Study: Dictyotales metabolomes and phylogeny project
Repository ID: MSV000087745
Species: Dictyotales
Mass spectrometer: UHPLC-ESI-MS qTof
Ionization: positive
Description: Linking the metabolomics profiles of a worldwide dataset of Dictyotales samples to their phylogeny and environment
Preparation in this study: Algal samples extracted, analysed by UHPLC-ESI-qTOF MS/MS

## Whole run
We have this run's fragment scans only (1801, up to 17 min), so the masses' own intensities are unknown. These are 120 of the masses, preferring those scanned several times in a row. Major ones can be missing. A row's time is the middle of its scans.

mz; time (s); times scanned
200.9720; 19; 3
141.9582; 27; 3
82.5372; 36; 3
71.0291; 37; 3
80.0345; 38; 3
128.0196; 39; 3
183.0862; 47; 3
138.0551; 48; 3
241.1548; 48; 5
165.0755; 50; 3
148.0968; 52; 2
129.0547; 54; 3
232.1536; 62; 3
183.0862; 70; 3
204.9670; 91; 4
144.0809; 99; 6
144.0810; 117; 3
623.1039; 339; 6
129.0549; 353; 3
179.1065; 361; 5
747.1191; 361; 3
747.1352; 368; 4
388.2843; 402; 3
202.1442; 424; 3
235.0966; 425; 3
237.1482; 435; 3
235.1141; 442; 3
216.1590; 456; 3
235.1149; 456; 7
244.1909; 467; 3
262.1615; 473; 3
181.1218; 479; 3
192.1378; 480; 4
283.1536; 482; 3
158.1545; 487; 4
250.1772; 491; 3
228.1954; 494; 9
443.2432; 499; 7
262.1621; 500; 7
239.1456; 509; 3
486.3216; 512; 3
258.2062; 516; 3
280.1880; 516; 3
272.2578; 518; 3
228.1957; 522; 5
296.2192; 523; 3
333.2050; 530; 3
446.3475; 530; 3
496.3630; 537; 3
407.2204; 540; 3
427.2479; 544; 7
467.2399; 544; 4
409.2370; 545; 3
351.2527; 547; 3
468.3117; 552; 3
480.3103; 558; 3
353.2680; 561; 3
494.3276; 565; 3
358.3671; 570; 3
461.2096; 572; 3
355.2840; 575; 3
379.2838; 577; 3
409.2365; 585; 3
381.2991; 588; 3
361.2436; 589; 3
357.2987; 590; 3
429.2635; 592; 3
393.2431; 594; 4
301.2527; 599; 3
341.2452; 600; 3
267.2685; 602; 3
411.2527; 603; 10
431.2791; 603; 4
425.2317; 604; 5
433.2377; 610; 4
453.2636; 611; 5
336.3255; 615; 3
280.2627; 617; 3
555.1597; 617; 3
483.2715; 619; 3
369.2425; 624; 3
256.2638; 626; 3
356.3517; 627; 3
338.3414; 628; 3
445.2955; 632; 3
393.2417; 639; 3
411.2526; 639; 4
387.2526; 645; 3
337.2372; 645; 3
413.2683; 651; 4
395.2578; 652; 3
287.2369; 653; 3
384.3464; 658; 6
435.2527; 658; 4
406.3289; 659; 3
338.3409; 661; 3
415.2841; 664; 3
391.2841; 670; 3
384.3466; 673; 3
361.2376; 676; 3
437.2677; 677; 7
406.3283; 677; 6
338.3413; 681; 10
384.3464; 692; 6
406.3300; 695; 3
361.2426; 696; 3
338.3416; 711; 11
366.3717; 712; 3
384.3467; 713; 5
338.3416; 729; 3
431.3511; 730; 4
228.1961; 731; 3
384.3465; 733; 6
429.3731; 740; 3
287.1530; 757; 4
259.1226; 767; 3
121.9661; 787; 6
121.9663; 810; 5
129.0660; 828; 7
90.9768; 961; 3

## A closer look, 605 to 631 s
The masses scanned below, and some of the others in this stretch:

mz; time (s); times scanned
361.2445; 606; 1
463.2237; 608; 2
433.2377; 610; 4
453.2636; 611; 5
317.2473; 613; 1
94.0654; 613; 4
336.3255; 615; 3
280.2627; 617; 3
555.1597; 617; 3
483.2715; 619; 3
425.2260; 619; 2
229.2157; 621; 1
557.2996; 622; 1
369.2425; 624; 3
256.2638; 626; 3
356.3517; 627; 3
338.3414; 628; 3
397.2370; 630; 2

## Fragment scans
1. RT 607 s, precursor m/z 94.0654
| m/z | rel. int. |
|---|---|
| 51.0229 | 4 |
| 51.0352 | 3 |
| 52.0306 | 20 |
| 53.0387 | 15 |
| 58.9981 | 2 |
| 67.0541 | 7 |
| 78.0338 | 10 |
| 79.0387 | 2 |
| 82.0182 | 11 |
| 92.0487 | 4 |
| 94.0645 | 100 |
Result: Ion formula C6H8N+; adduct and structure open. Estimated probability 1.00.
Peak assignments: 94.0645 C6H8N+ (precursor); 78.0338 C5H4N+ (CH4 lost); 67.0541 C5H7+ (HCN lost); 53.0387 C4H5+ (C2H3N lost); 51.0229 C4H3+ (C2H5N lost)

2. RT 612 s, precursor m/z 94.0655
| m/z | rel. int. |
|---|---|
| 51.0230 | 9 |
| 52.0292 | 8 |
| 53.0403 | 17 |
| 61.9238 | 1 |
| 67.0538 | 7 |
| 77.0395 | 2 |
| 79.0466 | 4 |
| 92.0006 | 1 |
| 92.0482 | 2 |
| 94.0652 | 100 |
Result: Ion formula C6H8N+; adduct and structure open. A better scan would help confirm this.

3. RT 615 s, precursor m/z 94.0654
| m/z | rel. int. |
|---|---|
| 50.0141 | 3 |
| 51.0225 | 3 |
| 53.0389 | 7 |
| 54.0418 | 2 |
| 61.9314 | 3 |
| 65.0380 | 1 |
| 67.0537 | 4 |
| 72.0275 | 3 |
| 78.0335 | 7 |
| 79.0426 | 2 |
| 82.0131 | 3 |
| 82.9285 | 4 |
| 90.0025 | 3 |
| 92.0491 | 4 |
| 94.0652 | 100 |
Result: Ion formula C6H8N+; adduct and structure open. A better scan would help confirm this. Estimated probability 0.97.
Peak assignments: 94.0652 C6H8N+ (precursor); 79.0426 C5H5N+•; 78.0335 C5H4N+ (CH4 lost); 67.0537 C5H7+ (HCN lost); 65.0380 C5H5+ (CH3N lost); 53.0389 C4H5+ (C2H3N lost); 51.0225 C4H3+ (C2H5N lost); 50.0141 C4H2+•

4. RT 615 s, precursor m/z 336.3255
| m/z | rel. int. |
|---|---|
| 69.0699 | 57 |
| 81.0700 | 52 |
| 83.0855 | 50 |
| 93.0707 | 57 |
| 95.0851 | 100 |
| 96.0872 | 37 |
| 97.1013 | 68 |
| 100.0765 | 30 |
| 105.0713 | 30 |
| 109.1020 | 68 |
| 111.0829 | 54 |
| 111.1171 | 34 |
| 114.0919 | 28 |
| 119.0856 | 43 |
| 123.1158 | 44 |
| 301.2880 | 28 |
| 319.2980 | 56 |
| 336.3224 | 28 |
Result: A weak lead: FA 22:2 amide, C22H41NO, [M+H]+. Estimated probability 0.57.
Peak assignments: 336.3224 C22H42NO+ (precursor); 319.2980 C22H39O+ (NH3 lost); 301.2880 C22H37+ (H2O + NH3 lost); 123.1158 C9H15+; 119.0856 C9H11+; 114.0919 C6H12NO+; 111.1171 C8H15+; 109.1020 C8H13+; 100.0765 C5H10NO+; 97.1013 C7H13+; 95.0851 C7H11+; 93.0707 C7H9+; 83.0855 C6H11+; 81.0700 C6H9+; 69.0699 C5H9+

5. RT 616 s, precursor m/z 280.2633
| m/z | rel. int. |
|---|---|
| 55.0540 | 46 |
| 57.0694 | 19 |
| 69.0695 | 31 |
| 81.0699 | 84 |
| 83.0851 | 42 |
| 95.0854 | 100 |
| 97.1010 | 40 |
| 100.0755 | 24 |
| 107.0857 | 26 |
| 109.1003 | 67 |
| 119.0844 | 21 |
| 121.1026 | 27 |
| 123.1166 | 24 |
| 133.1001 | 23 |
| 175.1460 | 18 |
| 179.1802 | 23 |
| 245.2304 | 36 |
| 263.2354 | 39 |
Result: A weak lead: FA 18:2 amide, C18H33NO, [M+H]+. Estimated probability 0.65.
Peak assignments: 263.2354 C18H31O+ (NH3 lost); 179.1802 C13H23+; 133.1001 C10H13+; 123.1166 C9H15+; 109.1003 C8H13+; 107.0857 C8H11+; 100.0755 C5H10NO+; 97.1010 C7H13+; 95.0854 C7H11+; 83.0851 C6H11+; 81.0699 C6H9+; 69.0695 C5H9+; 57.0694 C4H9+; 55.0540 C4H7+

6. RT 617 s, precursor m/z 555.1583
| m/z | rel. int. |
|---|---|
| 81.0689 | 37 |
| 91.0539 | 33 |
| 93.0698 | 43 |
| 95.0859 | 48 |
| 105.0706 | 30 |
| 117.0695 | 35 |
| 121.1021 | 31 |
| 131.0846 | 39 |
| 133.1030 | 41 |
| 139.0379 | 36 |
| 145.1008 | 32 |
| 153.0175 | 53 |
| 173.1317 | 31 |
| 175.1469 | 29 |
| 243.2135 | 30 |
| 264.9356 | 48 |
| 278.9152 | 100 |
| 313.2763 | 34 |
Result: Small ions: 173.1317 C13H17+, 145.1008 C11H13+, 131.0846 C10H11+, 117.0695 C9H9+, 105.0706 C8H9+, 95.0859 C7H11+, 93.0698 C7H9+, 91.0539 C7H7+. Possible markers: 91.0539 (benzyl or tropylium). Formula: undetermined. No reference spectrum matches.

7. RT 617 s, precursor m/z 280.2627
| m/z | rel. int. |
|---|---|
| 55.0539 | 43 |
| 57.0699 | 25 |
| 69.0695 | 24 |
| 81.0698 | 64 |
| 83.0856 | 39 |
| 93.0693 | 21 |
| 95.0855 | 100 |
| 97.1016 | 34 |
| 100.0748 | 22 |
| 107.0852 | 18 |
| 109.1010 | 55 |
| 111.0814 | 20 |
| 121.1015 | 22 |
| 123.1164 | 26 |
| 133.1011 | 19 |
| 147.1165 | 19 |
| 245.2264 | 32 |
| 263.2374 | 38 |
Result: A weak lead: FA 18:2 amide, C18H33NO, [M+H]+. Estimated probability 0.66.
Peak assignments: 263.2374 C18H31O+ (NH3 lost); 245.2264 C18H29+ (H2O + NH3 lost); 147.1165 C11H15+; 133.1011 C10H13+; 123.1164 C9H15+; 121.1015 C9H13+; 109.1010 C8H13+; 107.0852 C8H11+; 100.0748 C5H10NO+; 97.1016 C7H13+; 95.0855 C7H11+; 93.0693 C7H9+; 83.0856 C6H11+; 81.0698 C6H9+; 69.0695 C5H9+; 57.0699 C4H9+; 55.0539 C4H7+

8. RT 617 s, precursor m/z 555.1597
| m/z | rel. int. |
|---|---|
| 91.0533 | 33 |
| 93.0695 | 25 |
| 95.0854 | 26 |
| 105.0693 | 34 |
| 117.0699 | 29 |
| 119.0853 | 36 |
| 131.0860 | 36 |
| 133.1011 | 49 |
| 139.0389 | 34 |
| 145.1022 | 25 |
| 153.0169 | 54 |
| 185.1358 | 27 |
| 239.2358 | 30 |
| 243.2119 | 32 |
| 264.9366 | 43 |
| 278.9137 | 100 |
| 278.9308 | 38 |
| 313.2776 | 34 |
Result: Small ions: 133.1011 C10H13+, 131.0860 C10H11+, 119.0853 C9H11+, 117.0699 C9H9+, 105.0693 C8H9+, 95.0854 C7H11+, 93.0695 C7H9+, 91.0533 C7H7+. Possible markers: 91.0533 (benzyl or tropylium). Formula: undetermined. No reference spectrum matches.

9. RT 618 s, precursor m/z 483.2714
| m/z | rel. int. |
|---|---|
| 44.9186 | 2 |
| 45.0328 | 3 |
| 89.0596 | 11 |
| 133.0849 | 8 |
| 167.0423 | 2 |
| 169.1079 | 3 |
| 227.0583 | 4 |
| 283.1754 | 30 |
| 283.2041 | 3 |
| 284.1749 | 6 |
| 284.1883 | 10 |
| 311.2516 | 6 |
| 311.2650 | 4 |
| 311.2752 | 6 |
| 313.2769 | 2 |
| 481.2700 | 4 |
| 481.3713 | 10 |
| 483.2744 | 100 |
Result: Small ions: 169.1079 C7H13N4O+, 89.0596 C4H9O2+, 45.0328 C2H5O+. Possible markers: 89.0596 (polyethylene glycol unit). Formula: undetermined. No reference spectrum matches.

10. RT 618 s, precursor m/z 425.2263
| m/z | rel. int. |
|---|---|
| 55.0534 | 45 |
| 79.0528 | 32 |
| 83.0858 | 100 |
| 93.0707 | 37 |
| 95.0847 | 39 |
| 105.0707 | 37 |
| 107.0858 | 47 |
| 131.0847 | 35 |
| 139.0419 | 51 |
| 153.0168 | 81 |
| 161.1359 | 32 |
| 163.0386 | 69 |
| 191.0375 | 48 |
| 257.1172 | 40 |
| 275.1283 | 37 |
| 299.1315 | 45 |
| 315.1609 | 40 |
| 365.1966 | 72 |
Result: Ion formula probably C24H34NaO5+. A better scan would help confirm this. Estimated probability 0.63.
Peak assignments: 275.1283 C16H19O4+; 257.1172 C16H17O3+; 163.0386 C9H7O3+; 131.0847 C10H11+; 107.0858 C8H11+; 105.0707 C8H9+; 95.0847 C7H11+; 93.0707 C7H9+; 83.0858 C6H11+; 55.0534 C4H7+

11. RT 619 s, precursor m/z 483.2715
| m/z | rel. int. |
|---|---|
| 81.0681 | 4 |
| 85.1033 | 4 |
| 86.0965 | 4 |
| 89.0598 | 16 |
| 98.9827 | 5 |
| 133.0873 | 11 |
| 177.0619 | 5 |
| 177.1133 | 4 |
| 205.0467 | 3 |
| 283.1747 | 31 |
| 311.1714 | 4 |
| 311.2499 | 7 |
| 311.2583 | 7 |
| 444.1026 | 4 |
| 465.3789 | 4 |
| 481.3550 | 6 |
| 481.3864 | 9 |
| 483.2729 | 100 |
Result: Small ions: 89.0598 C4H9O2+, 86.0965 C5H12N+. Possible markers: 89.0598 (polyethylene glycol unit). Formula: undetermined. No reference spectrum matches.

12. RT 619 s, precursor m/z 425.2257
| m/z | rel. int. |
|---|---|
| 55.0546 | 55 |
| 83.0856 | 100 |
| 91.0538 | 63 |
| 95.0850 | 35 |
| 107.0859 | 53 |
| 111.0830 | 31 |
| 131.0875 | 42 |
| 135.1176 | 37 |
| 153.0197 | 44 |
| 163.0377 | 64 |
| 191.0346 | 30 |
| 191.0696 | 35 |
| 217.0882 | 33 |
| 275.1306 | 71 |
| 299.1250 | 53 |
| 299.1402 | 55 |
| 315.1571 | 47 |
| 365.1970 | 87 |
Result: Small ions: 135.1176 C10H15+, 107.0859 C8H11+, 95.0850 C7H11+, 91.0538 C7H7+, 83.0856 C6H11+, 55.0546 C4H7+. Possible markers: 91.0538 (benzyl or tropylium). Formula: undetermined. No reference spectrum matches.

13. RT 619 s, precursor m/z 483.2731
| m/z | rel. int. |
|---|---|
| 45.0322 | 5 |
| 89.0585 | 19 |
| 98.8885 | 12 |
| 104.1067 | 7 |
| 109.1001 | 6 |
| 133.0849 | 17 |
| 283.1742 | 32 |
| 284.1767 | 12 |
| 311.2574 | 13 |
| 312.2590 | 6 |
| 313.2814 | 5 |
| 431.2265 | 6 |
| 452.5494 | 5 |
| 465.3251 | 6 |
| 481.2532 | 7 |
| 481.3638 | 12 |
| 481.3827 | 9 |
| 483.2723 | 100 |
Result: Small ions: 104.1067 C5H14NO+. Possible markers: 104.1067 (choline). Formula: undetermined. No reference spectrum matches.

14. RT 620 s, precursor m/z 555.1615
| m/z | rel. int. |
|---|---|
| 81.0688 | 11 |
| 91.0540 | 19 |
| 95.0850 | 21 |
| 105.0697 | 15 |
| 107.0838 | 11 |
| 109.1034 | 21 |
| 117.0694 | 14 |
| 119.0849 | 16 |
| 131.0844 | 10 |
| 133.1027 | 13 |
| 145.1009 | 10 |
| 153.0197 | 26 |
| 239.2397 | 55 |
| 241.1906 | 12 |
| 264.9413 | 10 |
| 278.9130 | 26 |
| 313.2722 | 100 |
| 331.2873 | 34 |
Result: Small ions: 145.1009 C11H13+, 119.0849 C9H11+, 117.0694 C9H9+, 105.0697 C8H9+, 95.0850 C7H11+, 91.0540 C7H7+. Possible markers: 91.0540 (benzyl or tropylium). Formula: undetermined. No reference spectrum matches.

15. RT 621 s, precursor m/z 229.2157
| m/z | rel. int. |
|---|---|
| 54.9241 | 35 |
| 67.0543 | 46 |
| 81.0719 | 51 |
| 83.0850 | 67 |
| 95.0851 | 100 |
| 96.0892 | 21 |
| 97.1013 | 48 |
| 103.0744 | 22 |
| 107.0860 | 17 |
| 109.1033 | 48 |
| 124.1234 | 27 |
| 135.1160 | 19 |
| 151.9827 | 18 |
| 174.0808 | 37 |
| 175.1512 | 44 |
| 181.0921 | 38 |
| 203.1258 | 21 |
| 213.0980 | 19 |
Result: Small ions: 97.1013 C7H13+, 83.0850 C6H11+. Formula: undetermined. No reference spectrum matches.

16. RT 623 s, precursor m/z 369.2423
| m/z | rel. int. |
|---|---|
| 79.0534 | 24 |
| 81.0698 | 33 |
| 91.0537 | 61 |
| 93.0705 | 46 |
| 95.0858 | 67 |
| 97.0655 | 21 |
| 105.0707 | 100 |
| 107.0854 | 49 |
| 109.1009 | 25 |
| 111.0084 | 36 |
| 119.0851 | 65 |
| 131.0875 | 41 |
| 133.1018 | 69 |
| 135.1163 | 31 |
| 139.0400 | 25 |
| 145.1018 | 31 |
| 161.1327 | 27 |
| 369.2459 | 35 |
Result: Ion formula C24H33O3+; adduct and structure open. Estimated probability 0.99.
Peak assignments: 369.2459 C24H33O3+ (precursor); 161.1327 C12H17+; 145.1018 C11H13+; 135.1163 C10H15+; 133.1018 C10H13+; 119.0851 C9H11+; 111.0084 C5H3O3+; 109.1009 C8H13+; 107.0854 C8H11+; 105.0707 C8H9+; 97.0655 C6H9O+; 95.0858 C7H11+; 93.0705 C7H9+; 91.0537 C7H7+; 81.0698 C6H9+; 79.0534 C6H7+

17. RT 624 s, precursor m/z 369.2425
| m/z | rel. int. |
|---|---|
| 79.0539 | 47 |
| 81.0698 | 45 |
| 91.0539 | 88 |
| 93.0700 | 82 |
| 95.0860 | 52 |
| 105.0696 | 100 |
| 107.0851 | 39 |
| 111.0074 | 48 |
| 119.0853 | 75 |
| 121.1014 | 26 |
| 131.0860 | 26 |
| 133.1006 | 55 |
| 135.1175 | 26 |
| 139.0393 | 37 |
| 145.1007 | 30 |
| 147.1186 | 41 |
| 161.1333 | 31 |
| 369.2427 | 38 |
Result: Ion formula C24H33O3+; adduct and structure open. A better scan would help confirm this. Estimated probability 0.97.
Peak assignments: 369.2427 C24H33O3+ (precursor); 161.1333 C12H17+; 145.1007 C11H13+; 139.0393 C7H7O3+; 135.1175 C10H15+; 133.1006 C10H13+; 131.0860 C10H11+; 121.1014 C9H13+; 119.0853 C9H11+; 111.0074 C5H3O3+; 107.0851 C8H11+; 105.0696 C8H9+; 95.0860 C7H11+; 93.0700 C7H9+; 91.0539 C7H7+; 81.0698 C6H9+; 79.0539 C6H7+

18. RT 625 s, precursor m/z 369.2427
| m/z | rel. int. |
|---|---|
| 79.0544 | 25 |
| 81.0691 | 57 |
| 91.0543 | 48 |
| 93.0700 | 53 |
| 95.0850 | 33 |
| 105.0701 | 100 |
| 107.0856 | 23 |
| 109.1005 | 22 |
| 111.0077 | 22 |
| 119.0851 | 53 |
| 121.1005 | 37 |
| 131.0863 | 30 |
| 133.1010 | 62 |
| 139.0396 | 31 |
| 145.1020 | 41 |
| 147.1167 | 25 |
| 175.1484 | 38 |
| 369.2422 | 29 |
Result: Ion formula C24H33O3+; adduct and structure open. A better scan would help confirm this. Estimated probability 0.97.
Peak assignments: 369.2422 C24H33O3+ (precursor); 175.1484 C13H19+; 147.1167 C11H15+; 145.1020 C11H13+; 139.0396 C7H7O3+; 133.1010 C10H13+; 131.0863 C10H11+; 121.1005 C9H13+; 119.0851 C9H11+; 111.0077 C5H3O3+; 109.1005 C8H13+; 107.0856 C8H11+; 105.0701 C8H9+; 95.0850 C7H11+; 93.0700 C7H9+; 91.0543 C7H7+; 81.0691 C6H9+; 79.0544 C6H7+

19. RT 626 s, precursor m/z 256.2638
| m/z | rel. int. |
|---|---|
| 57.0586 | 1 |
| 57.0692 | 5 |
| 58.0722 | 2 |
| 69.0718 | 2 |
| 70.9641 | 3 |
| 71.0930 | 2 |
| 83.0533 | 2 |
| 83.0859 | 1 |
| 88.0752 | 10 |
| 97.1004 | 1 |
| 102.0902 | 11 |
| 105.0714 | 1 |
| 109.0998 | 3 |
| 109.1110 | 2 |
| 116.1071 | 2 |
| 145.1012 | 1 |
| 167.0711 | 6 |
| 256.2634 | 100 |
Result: C16H34NO+; most likely C16H33NO as [M+H]+. No structure assigned.

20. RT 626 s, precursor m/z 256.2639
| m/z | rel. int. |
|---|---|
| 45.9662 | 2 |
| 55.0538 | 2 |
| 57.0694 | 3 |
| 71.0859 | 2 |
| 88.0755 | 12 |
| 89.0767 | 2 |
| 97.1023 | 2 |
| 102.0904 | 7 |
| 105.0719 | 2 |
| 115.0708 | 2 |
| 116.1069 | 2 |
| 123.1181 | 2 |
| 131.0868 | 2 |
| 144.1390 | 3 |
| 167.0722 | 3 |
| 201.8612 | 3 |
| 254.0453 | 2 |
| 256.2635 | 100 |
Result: C16H34NO+; most likely C16H33NO as [M+H]+. No structure assigned. Estimated probability 0.81.
Peak assignments: 256.2635 C16H34NO+ (precursor); 144.1390 C8H18NO+; 116.1069 C6H14NO+; 102.0904 C5H12NO+; 88.0755 C4H10NO+; 71.0859 C5H11+; 57.0694 C4H9+; 55.0538 C4H7+
Candidates for C16H33NO [M+H]+, with the chance of each: 26% Palmitamide, CCCCCCCCCCCCCCCC(N)=O; 74% other

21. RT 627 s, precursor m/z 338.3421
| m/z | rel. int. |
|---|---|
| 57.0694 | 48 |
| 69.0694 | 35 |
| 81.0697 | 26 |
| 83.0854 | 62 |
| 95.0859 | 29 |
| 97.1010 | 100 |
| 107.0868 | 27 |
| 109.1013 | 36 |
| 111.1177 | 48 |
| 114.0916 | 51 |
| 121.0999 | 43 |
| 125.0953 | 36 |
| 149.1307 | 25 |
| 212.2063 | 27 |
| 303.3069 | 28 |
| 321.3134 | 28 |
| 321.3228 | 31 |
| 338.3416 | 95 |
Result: Likely the lipid FA 22:1 amide (C22H43NO, [M+H]+). Estimated probability 0.81.
Peak assignments: 338.3416 C22H44NO+ (precursor); 321.3134 C22H41O+ (NH3 lost); 125.0953 C8H13O+; 114.0916 C6H12NO+; 111.1177 C8H15+; 109.1013 C8H13+; 97.1010 C7H13+; 95.0859 C7H11+; 83.0854 C6H11+; 81.0697 C6H9+; 69.0694 C5H9+; 57.0694 C4H9+

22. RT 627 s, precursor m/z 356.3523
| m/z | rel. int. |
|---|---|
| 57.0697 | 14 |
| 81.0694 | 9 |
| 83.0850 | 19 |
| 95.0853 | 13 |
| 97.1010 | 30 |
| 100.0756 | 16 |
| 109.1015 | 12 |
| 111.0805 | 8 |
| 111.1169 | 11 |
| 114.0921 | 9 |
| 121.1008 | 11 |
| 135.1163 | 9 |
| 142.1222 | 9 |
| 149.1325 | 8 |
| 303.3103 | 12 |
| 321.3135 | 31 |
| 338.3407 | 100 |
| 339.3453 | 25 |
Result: C22H46NO2+; most likely C22H45NO2 as [M+H]+. No structure assigned. Estimated probability 0.88. Likely class: Fatty Acyls.
Peak assignments: 338.3407 C22H44NO+ (H2O lost); 321.3135 C22H41O+ (H2O + NH3 lost); 149.1325 C11H17+; 142.1222 C8H16NO+; 135.1163 C10H15+; 121.1008 C9H13+; 114.0921 C6H12NO+; 111.1169 C8H15+; 111.0805 C7H11O+; 109.1015 C8H13+; 100.0756 C5H10NO+; 97.1010 C7H13+; 95.0853 C7H11+; 83.0850 C6H11+; 81.0694 C6H9+; 57.0697 C4H9+

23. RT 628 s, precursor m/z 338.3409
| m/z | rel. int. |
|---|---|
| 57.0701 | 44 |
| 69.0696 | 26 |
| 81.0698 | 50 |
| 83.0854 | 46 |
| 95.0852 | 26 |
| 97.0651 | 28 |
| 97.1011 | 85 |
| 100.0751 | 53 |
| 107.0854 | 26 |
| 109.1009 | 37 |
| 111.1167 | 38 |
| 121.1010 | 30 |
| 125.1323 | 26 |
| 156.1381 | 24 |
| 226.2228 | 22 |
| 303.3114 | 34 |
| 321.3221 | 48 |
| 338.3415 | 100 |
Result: Comes out with scan 22, and together they fit one molecule, C22H45NO2, as [M+H]+ there and [M+H-H2O]+ here. That would make the ion C22H44NO+.
Peak assignments: 338.3415 C22H44NO+ (precursor); 156.1381 C9H18NO+; 125.1323 C9H17+; 121.1010 C9H13+; 111.1167 C8H15+; 109.1009 C8H13+; 107.0854 C8H11+; 100.0751 C5H10NO+; 97.1011 C7H13+; 97.0651 C6H9O+; 95.0852 C7H11+; 83.0854 C6H11+; 81.0698 C6H9+; 69.0696 C5H9+; 57.0701 C4H9+

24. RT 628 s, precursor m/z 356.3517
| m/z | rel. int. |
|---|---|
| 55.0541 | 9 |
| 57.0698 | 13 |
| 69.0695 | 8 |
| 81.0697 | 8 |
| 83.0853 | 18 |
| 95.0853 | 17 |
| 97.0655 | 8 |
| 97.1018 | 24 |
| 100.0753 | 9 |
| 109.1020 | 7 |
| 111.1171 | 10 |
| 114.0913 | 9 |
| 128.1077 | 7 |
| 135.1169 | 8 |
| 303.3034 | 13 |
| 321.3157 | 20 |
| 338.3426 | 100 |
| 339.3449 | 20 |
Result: Ion formula C22H46NO2+; adduct and structure open. Estimated probability 1.00. Likely class: Fatty Acyls.
Peak assignments: 338.3426 C22H44NO+ (H2O lost); 321.3157 C22H41O+ (H2O + NH3 lost); 303.3034 C22H39+ (2 H2O + NH3 lost); 135.1169 C10H15+; 128.1077 C7H14NO+; 114.0913 C6H12NO+; 111.1171 C8H15+; 109.1020 C8H13+; 100.0753 C5H10NO+; 97.1018 C7H13+; 97.0655 C6H9O+; 95.0853 C7H11+; 83.0853 C6H11+; 81.0697 C6H9+; 69.0695 C5H9+; 57.0698 C4H9+; 55.0541 C4H7+

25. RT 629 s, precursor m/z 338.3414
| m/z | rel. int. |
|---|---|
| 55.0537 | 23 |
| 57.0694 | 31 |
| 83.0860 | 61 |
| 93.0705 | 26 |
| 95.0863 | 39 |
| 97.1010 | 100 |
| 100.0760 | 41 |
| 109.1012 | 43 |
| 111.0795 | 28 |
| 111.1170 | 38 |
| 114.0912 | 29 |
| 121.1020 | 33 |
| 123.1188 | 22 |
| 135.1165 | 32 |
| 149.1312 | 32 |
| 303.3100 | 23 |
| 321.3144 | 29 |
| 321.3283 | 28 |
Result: Appears at about the same time as scan 22, and together they fit one molecule, C22H45NO2, as [M+H]+ there and [M+H-H2O]+ here. From this scan alone: Lipid FA 22:1 amide (C22H43NO, [M+H]+), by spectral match. Belongs to fatty acid amide.
Peak assignments: 321.3144 C22H41O+ (NH3 lost); 135.1165 C10H15+; 121.1020 C9H13+; 114.0912 C6H12NO+; 111.1170 C8H15+; 111.0795 C7H11O+; 109.1012 C8H13+; 100.0760 C5H10NO+; 97.1010 C7H13+; 95.0863 C7H11+; 93.0705 C7H9+; 83.0860 C6H11+; 57.0694 C4H9+

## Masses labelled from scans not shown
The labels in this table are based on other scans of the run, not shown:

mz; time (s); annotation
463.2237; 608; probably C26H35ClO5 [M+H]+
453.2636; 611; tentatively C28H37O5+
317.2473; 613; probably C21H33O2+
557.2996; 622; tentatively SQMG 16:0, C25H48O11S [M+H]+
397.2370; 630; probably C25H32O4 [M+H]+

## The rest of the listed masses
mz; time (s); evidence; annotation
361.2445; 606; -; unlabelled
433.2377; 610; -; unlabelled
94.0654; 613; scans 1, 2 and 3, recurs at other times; C6H8N+ (perhaps background, or a peak's tail)
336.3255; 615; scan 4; tentatively FA 22:2 amide, C22H41NO [M+H]+, usually a lab contaminant
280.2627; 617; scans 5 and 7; tentatively FA 18:2 amide, C18H33NO [M+H]+
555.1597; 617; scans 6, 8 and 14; unlabelled
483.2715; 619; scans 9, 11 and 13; unlabelled
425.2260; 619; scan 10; tentatively C24H34NaO5+
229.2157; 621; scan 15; unlabelled
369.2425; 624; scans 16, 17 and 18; C24H33O3+
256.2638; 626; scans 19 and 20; probably C16H33NO [M+H]+
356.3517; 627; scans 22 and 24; probably C22H45NO2 [M+H]+
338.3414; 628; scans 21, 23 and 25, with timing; likely FA 22:1 amide, C22H43NO [M+H]+, usually a lab contaminant, though it may just be [M+H-H2O]+ of the molecule that gives 356.3517 (C22H45NO2)